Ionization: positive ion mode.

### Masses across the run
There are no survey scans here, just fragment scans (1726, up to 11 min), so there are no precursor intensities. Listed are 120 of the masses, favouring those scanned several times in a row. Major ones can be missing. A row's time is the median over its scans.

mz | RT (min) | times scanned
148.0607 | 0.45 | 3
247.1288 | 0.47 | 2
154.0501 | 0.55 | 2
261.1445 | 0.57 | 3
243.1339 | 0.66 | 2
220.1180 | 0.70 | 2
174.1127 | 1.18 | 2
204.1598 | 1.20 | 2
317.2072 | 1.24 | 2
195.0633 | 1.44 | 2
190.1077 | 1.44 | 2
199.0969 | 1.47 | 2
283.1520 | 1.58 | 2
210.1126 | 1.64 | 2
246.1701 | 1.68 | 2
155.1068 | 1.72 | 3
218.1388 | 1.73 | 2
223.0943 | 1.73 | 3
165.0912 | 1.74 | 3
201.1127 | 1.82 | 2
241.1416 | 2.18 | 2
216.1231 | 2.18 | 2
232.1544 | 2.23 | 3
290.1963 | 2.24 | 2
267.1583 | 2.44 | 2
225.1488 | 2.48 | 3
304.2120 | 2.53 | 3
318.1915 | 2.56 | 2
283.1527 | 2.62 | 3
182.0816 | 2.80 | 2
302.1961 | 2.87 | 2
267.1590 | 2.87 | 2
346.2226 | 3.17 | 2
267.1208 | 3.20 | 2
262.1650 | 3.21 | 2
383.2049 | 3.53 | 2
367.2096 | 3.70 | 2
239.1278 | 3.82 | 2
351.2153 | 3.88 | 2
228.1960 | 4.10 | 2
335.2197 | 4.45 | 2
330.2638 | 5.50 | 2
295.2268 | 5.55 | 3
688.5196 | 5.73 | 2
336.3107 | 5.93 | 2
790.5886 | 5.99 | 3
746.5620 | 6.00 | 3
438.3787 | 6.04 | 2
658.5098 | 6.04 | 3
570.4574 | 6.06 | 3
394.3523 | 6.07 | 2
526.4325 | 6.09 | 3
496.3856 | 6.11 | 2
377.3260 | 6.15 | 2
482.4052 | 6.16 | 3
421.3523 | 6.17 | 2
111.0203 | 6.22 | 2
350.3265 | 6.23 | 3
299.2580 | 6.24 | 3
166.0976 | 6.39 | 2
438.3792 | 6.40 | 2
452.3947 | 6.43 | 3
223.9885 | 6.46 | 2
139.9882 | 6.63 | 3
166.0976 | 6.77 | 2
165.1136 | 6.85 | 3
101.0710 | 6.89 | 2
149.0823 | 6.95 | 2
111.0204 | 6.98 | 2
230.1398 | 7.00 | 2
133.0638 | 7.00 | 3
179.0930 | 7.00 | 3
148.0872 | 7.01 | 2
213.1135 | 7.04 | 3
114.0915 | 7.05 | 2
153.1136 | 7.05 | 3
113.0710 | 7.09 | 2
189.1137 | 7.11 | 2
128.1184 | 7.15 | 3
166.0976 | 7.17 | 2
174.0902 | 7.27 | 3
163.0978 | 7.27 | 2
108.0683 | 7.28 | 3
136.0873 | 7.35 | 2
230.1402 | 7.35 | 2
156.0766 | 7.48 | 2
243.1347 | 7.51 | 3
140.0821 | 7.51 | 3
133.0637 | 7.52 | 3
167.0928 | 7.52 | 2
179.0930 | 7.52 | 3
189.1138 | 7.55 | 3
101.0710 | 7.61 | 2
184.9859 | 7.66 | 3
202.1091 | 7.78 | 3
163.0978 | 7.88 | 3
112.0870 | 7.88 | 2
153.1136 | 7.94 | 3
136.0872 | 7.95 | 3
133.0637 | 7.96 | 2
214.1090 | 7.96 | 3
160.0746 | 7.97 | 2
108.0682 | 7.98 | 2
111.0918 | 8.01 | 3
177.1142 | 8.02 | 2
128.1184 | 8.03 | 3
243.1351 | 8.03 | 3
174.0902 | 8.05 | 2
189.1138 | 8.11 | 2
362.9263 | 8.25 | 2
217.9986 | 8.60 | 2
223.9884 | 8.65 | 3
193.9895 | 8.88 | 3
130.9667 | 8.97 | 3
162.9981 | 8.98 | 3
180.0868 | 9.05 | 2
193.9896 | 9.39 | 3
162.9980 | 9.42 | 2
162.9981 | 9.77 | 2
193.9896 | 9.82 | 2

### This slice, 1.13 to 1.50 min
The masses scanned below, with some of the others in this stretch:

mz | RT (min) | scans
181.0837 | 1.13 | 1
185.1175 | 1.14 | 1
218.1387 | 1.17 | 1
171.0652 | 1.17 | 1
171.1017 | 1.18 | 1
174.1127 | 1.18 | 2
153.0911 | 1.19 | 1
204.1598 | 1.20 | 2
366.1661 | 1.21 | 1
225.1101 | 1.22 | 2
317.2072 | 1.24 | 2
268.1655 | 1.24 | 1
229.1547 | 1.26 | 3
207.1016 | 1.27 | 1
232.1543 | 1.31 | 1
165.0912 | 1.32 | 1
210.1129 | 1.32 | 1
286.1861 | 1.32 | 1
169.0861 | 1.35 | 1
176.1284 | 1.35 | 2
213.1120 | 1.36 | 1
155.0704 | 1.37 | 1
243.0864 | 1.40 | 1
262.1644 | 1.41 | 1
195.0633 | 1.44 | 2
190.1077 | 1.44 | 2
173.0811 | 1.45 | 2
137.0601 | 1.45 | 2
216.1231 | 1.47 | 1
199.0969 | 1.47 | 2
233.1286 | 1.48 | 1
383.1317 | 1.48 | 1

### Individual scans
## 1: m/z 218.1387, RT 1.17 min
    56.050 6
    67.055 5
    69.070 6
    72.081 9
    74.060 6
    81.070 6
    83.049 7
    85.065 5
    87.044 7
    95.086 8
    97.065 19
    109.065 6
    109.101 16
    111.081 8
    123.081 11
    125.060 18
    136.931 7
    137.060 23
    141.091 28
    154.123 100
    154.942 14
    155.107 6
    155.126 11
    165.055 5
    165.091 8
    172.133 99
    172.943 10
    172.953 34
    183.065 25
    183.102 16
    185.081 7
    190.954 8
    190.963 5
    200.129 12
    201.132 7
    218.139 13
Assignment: Composition C10H20NO4+; not identified further. Class: Carboxylic acids and derivatives.
Peak formulas, by exact mass:
- m/z 218.139 C10H20NO4+ precursor
- m/z 200.129 C10H18NO3+ (H2O lost)
- m/z 183.102 C10H15O3+ (H2O + NH3 lost)
- m/z 172.133 C9H18NO2+ (CH2O2 lost)
- m/z 165.091 C10H13O2+ (2 H2O + NH3 lost)
- m/z 155.107 C9H15O2+ (CH5NO2 lost)
- m/z 154.123 C9H16NO+ (CH2O2 + H2O lost)
- m/z 141.091 C8H13O2+ (C2H7NO2 lost)
- m/z 137.060 C8H9O2+
- m/z 125.060 C7H9O2+
- m/z 123.081 C8H11O+
- m/z 111.081 C7H11O+
- m/z 109.101 C8H13+
- m/z 109.065 C7H9O+
- m/z 97.065 C6H9O+
- m/z 95.086 C7H11+
- m/z 87.044 C4H7O2+
- m/z 85.065 C5H9O+
- m/z 83.049 C5H7O+
- m/z 81.070 C6H9+
- m/z 74.060 C3H8NO+
- m/z 72.081 C4H10N+
- m/z 69.070 C5H9+
- m/z 67.055 C5H7+
- m/z 56.050 C3H6N+

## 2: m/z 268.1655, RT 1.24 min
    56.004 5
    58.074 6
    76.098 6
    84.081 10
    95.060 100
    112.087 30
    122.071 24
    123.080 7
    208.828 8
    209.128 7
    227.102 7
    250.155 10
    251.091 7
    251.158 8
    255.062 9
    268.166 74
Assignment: Likely formula C13H21N3O3 ([M+H]+, ion C13H22N3O3+). Class: Fatty Acyls.
Peak formulas, by exact mass:
- m/z 268.166 C13H22N3O3+ precursor
- m/z 250.155 C13H20N3O2+ (H2O lost)
- m/z 209.128 C11H17N2O2+ (C2H5NO lost)
- m/z 123.080 C8H11O+
- m/z 122.071 C6H8N3+
- m/z 112.087 C5H10N3+
- m/z 95.060 C5H7N2+
- m/z 84.081 C5H10N+
Structure candidates for C13H21N3O3 [M+H]+, most likely first:
- O=C(O)CCCCCCC(=O)NCCc1cnc[nH]1 (in silico), p=0.18
- something else, p=0.82

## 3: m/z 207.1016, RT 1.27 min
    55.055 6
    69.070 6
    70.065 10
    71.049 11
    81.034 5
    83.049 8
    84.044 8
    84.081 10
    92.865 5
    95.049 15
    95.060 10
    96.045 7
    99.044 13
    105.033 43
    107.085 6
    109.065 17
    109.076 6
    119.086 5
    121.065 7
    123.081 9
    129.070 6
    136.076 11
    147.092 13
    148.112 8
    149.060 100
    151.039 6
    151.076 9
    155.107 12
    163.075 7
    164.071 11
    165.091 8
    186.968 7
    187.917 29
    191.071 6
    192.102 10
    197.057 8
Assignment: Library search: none. No confident formula. By mass alone: 165.091 C10H13O2+, 151.076 C9H11O2+, 147.092 C9H11N2+, 136.076 C8H10NO+, 129.070 C10H9+, 123.081 C8H11O+, 121.065 C8H9O+, 119.086 C9H11+, 109.065 C7H9O+, 107.085 C8H11+, 99.044 C5H7O2+, 95.049 C6H7O+, 84.081 C5H10N+, 84.044 C4H6NO+, 83.049 C5H7O+, 81.034 C5H5O+, 71.049 C4H7O+, 70.065 C4H8N+, 69.070 C5H9+, 55.055 C4H7+.

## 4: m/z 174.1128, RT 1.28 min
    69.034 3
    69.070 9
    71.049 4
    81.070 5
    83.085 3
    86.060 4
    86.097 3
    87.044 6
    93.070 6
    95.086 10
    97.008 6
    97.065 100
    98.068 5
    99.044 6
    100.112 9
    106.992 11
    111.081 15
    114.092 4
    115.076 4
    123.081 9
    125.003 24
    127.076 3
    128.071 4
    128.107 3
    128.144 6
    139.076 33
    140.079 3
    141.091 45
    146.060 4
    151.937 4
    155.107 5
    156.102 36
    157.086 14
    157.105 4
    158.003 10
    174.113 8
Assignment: Composition C8H16NO3+; not identified further.
Peak formulas, by exact mass:
- m/z 174.113 C8H16NO3+ precursor
- m/z 157.086 C8H13O3+ (NH3 lost)
- m/z 156.102 C8H14NO2+ (H2O lost)
- m/z 139.076 C8H11O2+ (H2O + NH3 lost)
- m/z 115.076 C6H11O2+ (C2H5NO lost)
- m/z 111.081 C7H11O+ (CH5NO2 lost)
- m/z 99.044 C5H7O2+ (C3H9NO lost)
- m/z 97.065 C6H9O+ (C2H7NO2 lost)
- m/z 95.086 C7H11+ (CH5NO3 lost)
- m/z 93.070 C7H9+
- m/z 87.044 C4H7O2+ (C4H9NO lost)
- m/z 81.070 C6H9+ (C2H7NO3 lost)
- m/z 71.049 C4H7O+
- m/z 69.070 C5H9+

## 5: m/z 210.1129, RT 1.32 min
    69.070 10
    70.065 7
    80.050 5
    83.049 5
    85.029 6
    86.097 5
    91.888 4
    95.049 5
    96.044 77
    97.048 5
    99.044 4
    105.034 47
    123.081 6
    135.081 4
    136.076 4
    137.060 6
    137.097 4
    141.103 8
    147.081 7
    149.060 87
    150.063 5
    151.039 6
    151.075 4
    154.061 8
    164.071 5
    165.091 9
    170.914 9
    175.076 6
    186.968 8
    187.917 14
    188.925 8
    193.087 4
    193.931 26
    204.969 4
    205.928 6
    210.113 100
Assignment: Composition C11H16NO3+; not identified further.
Peak formulas, by exact mass:
- m/z 210.113 C11H16NO3+ precursor
- m/z 193.087 C11H13O3+ (NH3 lost)
- m/z 175.076 C11H11O2+ (H2O + NH3 lost)
- m/z 165.091 C10H13O2+ (CH3NO lost)
- m/z 164.071 C9H10NO2+ (C2H6O lost)
- m/z 151.075 C9H11O2+ (C2H5NO lost)
- m/z 151.039 C8H7O3+ (C3H9N lost)
- m/z 149.060 C9H9O2+ (C2H7NO lost)
- m/z 147.081 C10H11O+ (CH5NO2 lost)
- m/z 137.097 C9H13O+ (C2H3NO2 lost)
- m/z 137.060 C8H9O2+ (C3H7NO lost)
- m/z 136.076 C8H10NO+ (C3H6O2 lost)
- m/z 135.081 C9H11O+ (C2H5NO2 lost)
- m/z 123.081 C8H11O+ (C3H5NO2 lost)
- m/z 105.034 C7H5O+
- m/z 99.044 C5H7O2+
- m/z 96.044 C5H6NO+
- m/z 95.049 C6H7O+
- m/z 86.097 C5H12N+
- m/z 85.029 C4H5O2+
- m/z 83.049 C5H7O+
- m/z 80.050 C5H6N+
- m/z 70.065 C4H8N+
- m/z 69.070 C5H9+
Structure candidates for C11H15NO3 [M+H]+, most likely first:
- N,N-bis(2-hydroxyethyl)benzamide, O=C(c1ccccc1)N(CCO)CCO, p=0.21
- something else, p=0.79

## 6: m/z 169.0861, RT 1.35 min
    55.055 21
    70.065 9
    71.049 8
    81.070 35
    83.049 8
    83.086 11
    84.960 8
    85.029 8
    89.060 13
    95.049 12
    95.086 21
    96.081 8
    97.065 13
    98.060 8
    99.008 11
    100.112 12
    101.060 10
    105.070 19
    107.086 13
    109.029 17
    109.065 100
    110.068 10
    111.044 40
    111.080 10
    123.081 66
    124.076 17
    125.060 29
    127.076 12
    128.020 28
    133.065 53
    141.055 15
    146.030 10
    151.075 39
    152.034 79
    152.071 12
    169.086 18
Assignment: Likely formula C9H12O3 ([M+H]+, ion C9H13O3+).
Peak formulas, by exact mass:
- m/z 169.086 C9H13O3+ precursor
- m/z 151.075 C9H11O2+ (H2O lost)
- m/z 141.055 C7H9O3+ (C2H4 lost)
- m/z 133.065 C9H9O+ (2 H2O lost)
- m/z 127.076 C7H11O2+ (C2H2O lost)
- m/z 125.060 C7H9O2+ (C2H4O lost)
- m/z 123.081 C8H11O+ (CH2O2 lost)
- m/z 111.080 C7H11O+ (C2H2O2 lost)
- m/z 111.044 C6H7O2+ (C3H6O lost)
- m/z 109.065 C7H9O+ (C2H4O2 lost)
- m/z 109.029 C6H5O2+ (C3H8O lost)
- m/z 107.086 C8H11+ (CH2O3 lost)
- m/z 105.070 C8H9+ (CH2O2 + H2O lost)
- m/z 101.060 C5H9O2+ (C4H4O lost)
- m/z 99.008 C4H3O3+ (C5H10 lost)
- m/z 97.065 C6H9O+ (C3H4O2 lost)
- m/z 95.086 C7H11+ (C2H2O3 lost)
- m/z 95.049 C6H7O+ (C3H6O2 lost)
- m/z 89.060 C4H9O2+ (C5H4O lost)
- m/z 85.029 C4H5O2+ (C5H8O lost)
- m/z 83.086 C6H11+ (C3H2O3 lost)
- m/z 83.049 C5H7O+ (C4H6O2 lost)
- m/z 81.070 C6H9+ (C3H4O3 lost)
- m/z 71.049 C4H7O+ (C5H6O2 lost)
- m/z 55.055 C4H7+

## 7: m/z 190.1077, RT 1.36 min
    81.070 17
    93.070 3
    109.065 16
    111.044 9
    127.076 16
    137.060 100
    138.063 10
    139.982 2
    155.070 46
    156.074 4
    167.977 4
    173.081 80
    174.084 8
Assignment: Composition C8H16NO4+; not identified further.
Peak formulas, by exact mass:
- m/z 173.081 C8H13O4+ (NH3 lost)
- m/z 155.070 C8H11O3+ (H2O + NH3 lost)
- m/z 137.060 C8H9O2+ (2 H2O + NH3 lost)
- m/z 127.076 C7H11O2+ (CH5NO2 lost)
- m/z 111.044 C6H7O2+
- m/z 109.065 C7H9O+
- m/z 81.070 C6H9+

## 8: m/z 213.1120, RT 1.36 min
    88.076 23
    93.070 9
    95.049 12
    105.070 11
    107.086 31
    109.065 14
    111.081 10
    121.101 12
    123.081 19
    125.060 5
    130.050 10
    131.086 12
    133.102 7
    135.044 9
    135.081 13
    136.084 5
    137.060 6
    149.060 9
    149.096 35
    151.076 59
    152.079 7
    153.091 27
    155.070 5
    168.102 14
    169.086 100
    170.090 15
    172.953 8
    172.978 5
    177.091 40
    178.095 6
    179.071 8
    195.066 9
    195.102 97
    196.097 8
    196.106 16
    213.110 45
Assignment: Composition C11H17O4+; not identified further.
Peak formulas, by exact mass:
- m/z 213.110 C11H17O4+ precursor
- m/z 195.102 C11H15O3+ (H2O lost)
- m/z 179.071 C10H11O3+
- m/z 177.091 C11H13O2+ (2 H2O lost)
- m/z 169.086 C9H13O3+ (C2H4O lost)
- m/z 155.070 C8H11O3+ (C3H6O lost)
- m/z 153.091 C9H13O2+ (C2H4O2 lost)
- m/z 151.076 C9H11O2+ (C2H6O2 lost)
- m/z 149.096 C10H13O+ (CH2O2 + H2O lost)
- m/z 149.060 C9H9O2+
- m/z 137.060 C8H9O2+ (C3H8O2 lost)
- m/z 135.081 C9H11O+ (C2H6O3 lost)
- m/z 135.044 C8H7O2+
- m/z 133.102 C10H13+ (CH4O4 lost)
- m/z 131.086 C10H11+
- m/z 125.060 C7H9O2+ (C4H8O2 lost)
- m/z 123.081 C8H11O+ (C3H6O3 lost)
- m/z 121.101 C9H13+ (C2H4O4 lost)
- m/z 111.081 C7H11O+
- m/z 109.065 C7H9O+
- m/z 107.086 C8H11+
- m/z 105.070 C8H9+
- m/z 95.049 C6H7O+
- m/z 93.070 C7H9+

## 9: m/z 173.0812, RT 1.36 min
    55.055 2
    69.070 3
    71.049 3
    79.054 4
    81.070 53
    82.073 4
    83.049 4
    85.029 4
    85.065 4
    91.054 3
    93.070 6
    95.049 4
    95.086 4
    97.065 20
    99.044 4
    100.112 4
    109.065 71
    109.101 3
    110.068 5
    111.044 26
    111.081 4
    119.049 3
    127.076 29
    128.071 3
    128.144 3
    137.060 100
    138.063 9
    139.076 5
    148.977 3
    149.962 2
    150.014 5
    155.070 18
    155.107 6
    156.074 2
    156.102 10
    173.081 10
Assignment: Composition C8H13O4+; not identified further.
Peak formulas, by exact mass:
- m/z 173.081 C8H13O4+ precursor
- m/z 155.070 C8H11O3+ (H2O lost)
- m/z 137.060 C8H9O2+ (2 H2O lost)
- m/z 127.076 C7H11O2+ (CH2O2 lost)
- m/z 111.081 C7H11O+ (CH2O3 lost)
- m/z 111.044 C6H7O2+ (C2H6O2 lost)
- m/z 109.065 C7H9O+ (CH2O2 + H2O lost)
- m/z 97.065 C6H9O+ (C2H4O3 lost)
- m/z 95.086 C7H11+ (CH2O4 lost)
- m/z 95.049 C6H7O+ (C2H6O3 lost)
- m/z 93.070 C7H9+ (CH4O4 lost)
- m/z 85.065 C5H9O+ (C3H4O3 lost)
- m/z 85.029 C4H5O2+ (C4H8O2 lost)
- m/z 81.070 C6H9+ (C2H4O4 lost)
- m/z 79.054 C6H7+ (C2H6O4 lost)

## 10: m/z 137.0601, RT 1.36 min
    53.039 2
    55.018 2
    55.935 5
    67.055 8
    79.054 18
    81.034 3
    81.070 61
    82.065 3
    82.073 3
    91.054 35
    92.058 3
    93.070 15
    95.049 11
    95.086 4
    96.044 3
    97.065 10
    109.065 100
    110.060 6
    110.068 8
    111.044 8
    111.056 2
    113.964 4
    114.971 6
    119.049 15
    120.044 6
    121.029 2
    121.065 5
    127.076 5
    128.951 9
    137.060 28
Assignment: Composition C8H9O2+; not identified further.
Peak formulas, by exact mass:
- m/z 137.060 C8H9O2+ precursor
- m/z 119.049 C8H7O+ (H2O lost)
- m/z 111.044 C6H7O2+ (C2H2 lost)
- m/z 109.065 C7H9O+ (CO lost)
- m/z 95.049 C6H7O+ (C2H2O lost)
- m/z 93.070 C7H9+ (CO2 lost)
- m/z 91.054 C7H7+ (CH2O2 lost)
- m/z 81.070 C6H9+ (C2O2 lost)
- m/z 79.054 C6H7+ (C2H2O2 lost)
- m/z 67.055 C5H7+ (C3H2O2 lost)

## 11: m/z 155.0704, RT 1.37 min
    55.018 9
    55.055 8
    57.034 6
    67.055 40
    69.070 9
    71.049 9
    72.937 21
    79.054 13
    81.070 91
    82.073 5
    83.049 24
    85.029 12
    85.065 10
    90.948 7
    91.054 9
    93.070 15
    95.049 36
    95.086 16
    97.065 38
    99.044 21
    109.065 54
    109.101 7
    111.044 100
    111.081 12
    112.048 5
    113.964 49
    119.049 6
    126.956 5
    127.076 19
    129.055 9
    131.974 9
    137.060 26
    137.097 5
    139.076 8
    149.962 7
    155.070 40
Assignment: Composition C8H11O3+; not identified further.
Peak formulas, by exact mass:
- m/z 155.070 C8H11O3+ precursor
- m/z 137.060 C8H9O2+ (H2O lost)
- m/z 129.055 C6H9O3+ (C2H2 lost)
- m/z 127.076 C7H11O2+ (CO lost)
- m/z 119.049 C8H7O+ (2 H2O lost)
- m/z 111.081 C7H11O+ (CO2 lost)
- m/z 111.044 C6H7O2+ (C2H4O lost)
- m/z 109.065 C7H9O+ (CH2O2 lost)
- m/z 99.044 C5H7O2+ (C3H4O lost)
- m/z 97.065 C6H9O+ (C2H2O2 lost)
- m/z 95.049 C6H7O+ (C2H4O2 lost)
- m/z 93.070 C7H9+ (CH2O3 lost)
- m/z 91.054 C7H7+ (CH2O2 + H2O lost)
- m/z 85.065 C5H9O+ (C3H2O2 lost)
- m/z 85.029 C4H5O2+ (C4H6O lost)
- m/z 83.049 C5H7O+ (C3H4O2 lost)
- m/z 81.070 C6H9+ (C2H2O3 lost)
- m/z 79.054 C6H7+ (C2H4O3 lost)
- m/z 71.049 C4H7O+ (C4H4O2 lost)
- m/z 69.070 C5H9+ (C3H2O3 lost)
- m/z 67.055 C5H7+ (C3H4O3 lost)
- m/z 57.034 C3H5O+ (C5H6O2 lost)
- m/z 55.055 C4H7+
- m/z 55.018 C3H3O+

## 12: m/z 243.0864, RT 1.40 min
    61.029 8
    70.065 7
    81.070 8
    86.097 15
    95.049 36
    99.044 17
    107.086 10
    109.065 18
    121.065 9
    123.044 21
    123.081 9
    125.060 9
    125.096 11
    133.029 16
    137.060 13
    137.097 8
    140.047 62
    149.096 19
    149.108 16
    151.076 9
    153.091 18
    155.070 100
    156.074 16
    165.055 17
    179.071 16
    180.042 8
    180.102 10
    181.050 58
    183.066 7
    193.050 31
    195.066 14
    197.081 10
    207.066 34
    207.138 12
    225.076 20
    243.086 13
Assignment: Best formula C11H14O6 as [M+H]+; not identified further.
Peak formulas, by exact mass:
- m/z 243.086 C11H15O6+ precursor
- m/z 225.076 C11H13O5+ (H2O lost)
- m/z 207.066 C11H11O4+ (2 H2O lost)
- m/z 197.081 C10H13O4+ (CH2O2 lost)
- m/z 195.066 C10H11O4+ (CH4O2 lost)
- m/z 193.050 C10H9O4+
- m/z 183.066 C9H11O4+ (C2H4O2 lost)
- m/z 181.050 C9H9O4+ (C2H6O2 lost)
- m/z 179.071 C10H11O3+ (CH2O2 + H2O lost)
- m/z 165.055 C9H9O3+ (C2H6O3 lost)
- m/z 155.070 C8H11O3+ (C3H4O3 lost)
- m/z 153.091 C9H13O2+ (C2H2O4 lost)
- m/z 151.076 C9H11O2+ (C2H4O4 lost)
- m/z 140.047 C7H8O3+•
- m/z 137.097 C9H13O+
- m/z 137.060 C8H9O2+
- m/z 133.029 C8H5O2+
- m/z 125.096 C8H13O+
- m/z 125.060 C7H9O2+
- m/z 123.081 C8H11O+
- m/z 123.044 C7H7O2+
- m/z 121.065 C8H9O+
- m/z 109.065 C7H9O+
- m/z 107.086 C8H11+
- m/z 99.044 C5H7O2+
- m/z 95.049 C6H7O+
- m/z 81.070 C6H9+
- m/z 61.029 C2H5O2+

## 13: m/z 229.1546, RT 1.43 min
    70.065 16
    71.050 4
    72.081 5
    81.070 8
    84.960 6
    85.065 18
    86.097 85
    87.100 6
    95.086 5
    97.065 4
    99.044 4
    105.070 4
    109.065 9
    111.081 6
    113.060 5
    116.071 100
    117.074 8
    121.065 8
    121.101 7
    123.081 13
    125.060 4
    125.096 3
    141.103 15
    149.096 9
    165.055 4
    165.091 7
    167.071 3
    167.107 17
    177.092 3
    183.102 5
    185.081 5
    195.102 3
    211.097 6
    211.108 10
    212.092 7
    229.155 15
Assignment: Likely formula C11H20N2O3 ([M+H]+, ion C11H21N2O3+). Class: Carboxylic acids and derivatives.
Peak formulas, by exact mass:
- m/z 229.155 C11H21N2O3+ precursor
- m/z 183.102 C10H15O3+ (CH6N2 lost)
- m/z 167.107 C10H15O2+ (CH6N2O lost)
- m/z 165.091 C10H13O2+
- m/z 149.096 C10H13O+
- m/z 141.103 C7H13N2O+ (C4H8O2 lost)
- m/z 125.060 C7H9O2+
- m/z 123.081 C8H11O+
- m/z 121.101 C9H13+
- m/z 121.065 C8H9O+
- m/z 116.071 C5H10NO2+
- m/z 113.060 C6H9O2+
- m/z 111.081 C7H11O+
- m/z 109.065 C7H9O+
- m/z 105.070 C8H9+
- m/z 99.044 C5H7O2+
- m/z 95.086 C7H11+
- m/z 86.097 C5H12N+
- m/z 85.065 C5H9O+
- m/z 81.070 C6H9+
- m/z 72.081 C4H10N+
- m/z 71.050 C4H7O+
- m/z 70.065 C4H8N+
Structure candidates for C11H20N2O3 [M+H]+, most likely first:
- Leucylproline, CC(C)CC(N)C(=O)N1CCCC1C(=O)O, p=0.08
- H-Ile-Pro-OH, CCC(C)C(N)C(=O)N1CCCC1C(=O)O, p=0.07
- something else, p=0.85

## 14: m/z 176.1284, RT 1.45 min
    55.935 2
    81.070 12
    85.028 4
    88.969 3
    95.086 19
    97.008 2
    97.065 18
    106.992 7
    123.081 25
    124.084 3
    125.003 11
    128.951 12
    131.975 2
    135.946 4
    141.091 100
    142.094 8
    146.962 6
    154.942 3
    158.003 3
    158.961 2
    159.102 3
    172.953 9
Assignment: Likely formula C8H14O3 ([M+NH4]+, ion C8H18NO3+).
Peak formulas, by exact mass:
- m/z 141.091 C8H13O2+ (H2O + NH3 lost)
- m/z 123.081 C8H11O+ (2 H2O + NH3 lost)
- m/z 97.065 C6H9O+
- m/z 95.086 C7H11+
- m/z 81.070 C6H9+
Structure candidates for C8H14O3 [M+NH4]+, most likely first:
- 5-ethyl-5-[(1R)-1-hydroxyethyl]oxolan-2-one, CCC1(C(C)O)CCC(=O)O1, p=0.05
- 4-ethyl-5-oxohexanoic acid, CCC(CCC(=O)O)C(C)=O, p=0.05
- 6-(1-hydroxyethyl)-5-methyloxan-2-one, CC(O)C1OC(=O)CCC1C, p=0.04
- something else, p=0.86

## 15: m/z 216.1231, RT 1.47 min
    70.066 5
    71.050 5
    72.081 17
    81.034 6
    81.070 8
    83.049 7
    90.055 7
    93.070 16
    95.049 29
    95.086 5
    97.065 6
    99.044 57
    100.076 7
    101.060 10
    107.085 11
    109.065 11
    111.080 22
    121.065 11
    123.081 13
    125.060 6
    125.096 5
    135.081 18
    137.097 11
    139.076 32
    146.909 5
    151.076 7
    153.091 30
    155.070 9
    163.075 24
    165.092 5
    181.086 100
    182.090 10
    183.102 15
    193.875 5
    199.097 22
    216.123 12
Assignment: Composition C10H18NO4+; not identified further.
Peak formulas, by exact mass:
- m/z 216.123 C10H18NO4+ precursor
- m/z 199.097 C10H15O4+ (NH3 lost)
- m/z 181.086 C10H13O3+ (H2O + NH3 lost)
- m/z 163.075 C10H11O2+ (2 H2O + NH3 lost)
- m/z 155.070 C8H11O3+ (C2H7NO lost)
- m/z 153.091 C9H13O2+ (CH5NO2 lost)
- m/z 151.076 C9H11O2+
- m/z 139.076 C8H11O2+ (C2H7NO2 lost)
- m/z 137.097 C9H13O+ (CH5NO3 lost)
- m/z 135.081 C9H11O+
- m/z 125.096 C8H13O+ (C2H5NO3 lost)
- m/z 125.060 C7H9O2+ (C3H9NO2 lost)
- m/z 123.081 C8H11O+ (C2H7NO3 lost)
- m/z 121.065 C8H9O+
- m/z 111.080 C7H11O+
- m/z 109.065 C7H9O+
- m/z 107.085 C8H11+
- m/z 101.060 C5H9O2+
- m/z 99.044 C5H7O2+
- m/z 97.065 C6H9O+
- m/z 95.086 C7H11+
- m/z 95.049 C6H7O+
- m/z 93.070 C7H9+
- m/z 83.049 C5H7O+
- m/z 81.070 C6H9+
- m/z 81.034 C5H5O+
- m/z 71.050 C4H7O+

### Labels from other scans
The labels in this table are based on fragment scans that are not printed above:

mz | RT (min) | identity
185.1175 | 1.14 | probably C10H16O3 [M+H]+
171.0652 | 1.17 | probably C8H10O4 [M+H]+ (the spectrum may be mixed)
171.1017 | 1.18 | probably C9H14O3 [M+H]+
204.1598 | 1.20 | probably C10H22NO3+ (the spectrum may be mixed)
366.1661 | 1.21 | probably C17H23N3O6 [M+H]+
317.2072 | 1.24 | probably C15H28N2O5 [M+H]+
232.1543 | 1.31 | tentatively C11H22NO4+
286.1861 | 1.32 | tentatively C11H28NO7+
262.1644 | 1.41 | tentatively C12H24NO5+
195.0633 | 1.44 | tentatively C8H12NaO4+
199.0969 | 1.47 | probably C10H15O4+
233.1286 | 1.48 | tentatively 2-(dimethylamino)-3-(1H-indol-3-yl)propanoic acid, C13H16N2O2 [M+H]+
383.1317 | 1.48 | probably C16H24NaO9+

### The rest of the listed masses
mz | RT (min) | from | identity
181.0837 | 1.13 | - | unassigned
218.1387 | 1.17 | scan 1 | C10H20NO4+
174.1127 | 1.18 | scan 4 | C8H16NO3+
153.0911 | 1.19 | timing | probably [M+H-H2O]+ of the molecule that gives 171.1017 (C9H14O3)
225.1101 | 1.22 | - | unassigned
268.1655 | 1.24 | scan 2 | probably C13H21N3O3 [M+H]+
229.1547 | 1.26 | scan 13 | probably C11H20N2O3 [M+H]+
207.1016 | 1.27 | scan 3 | unassigned
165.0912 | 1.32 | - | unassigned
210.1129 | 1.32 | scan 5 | C11H16NO3+
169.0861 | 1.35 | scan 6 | probably C9H12O3 [M+H]+
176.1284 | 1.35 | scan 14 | probably C8H14O3 [M+NH4]+
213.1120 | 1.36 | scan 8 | C11H17O4+
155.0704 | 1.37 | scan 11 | C8H11O3+
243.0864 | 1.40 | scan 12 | probably C11H14O6 [M+H]+
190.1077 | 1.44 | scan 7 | C8H16NO4+
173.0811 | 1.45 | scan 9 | C8H13O4+
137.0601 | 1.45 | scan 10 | C8H9O2+
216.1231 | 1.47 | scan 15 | C10H18NO4+

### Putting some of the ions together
- At 1.18 min, 2 masses probably come from one molecule, C9H14O3: 171.1017 [M+H]+ and 153.0911 [M+H-H2O]+.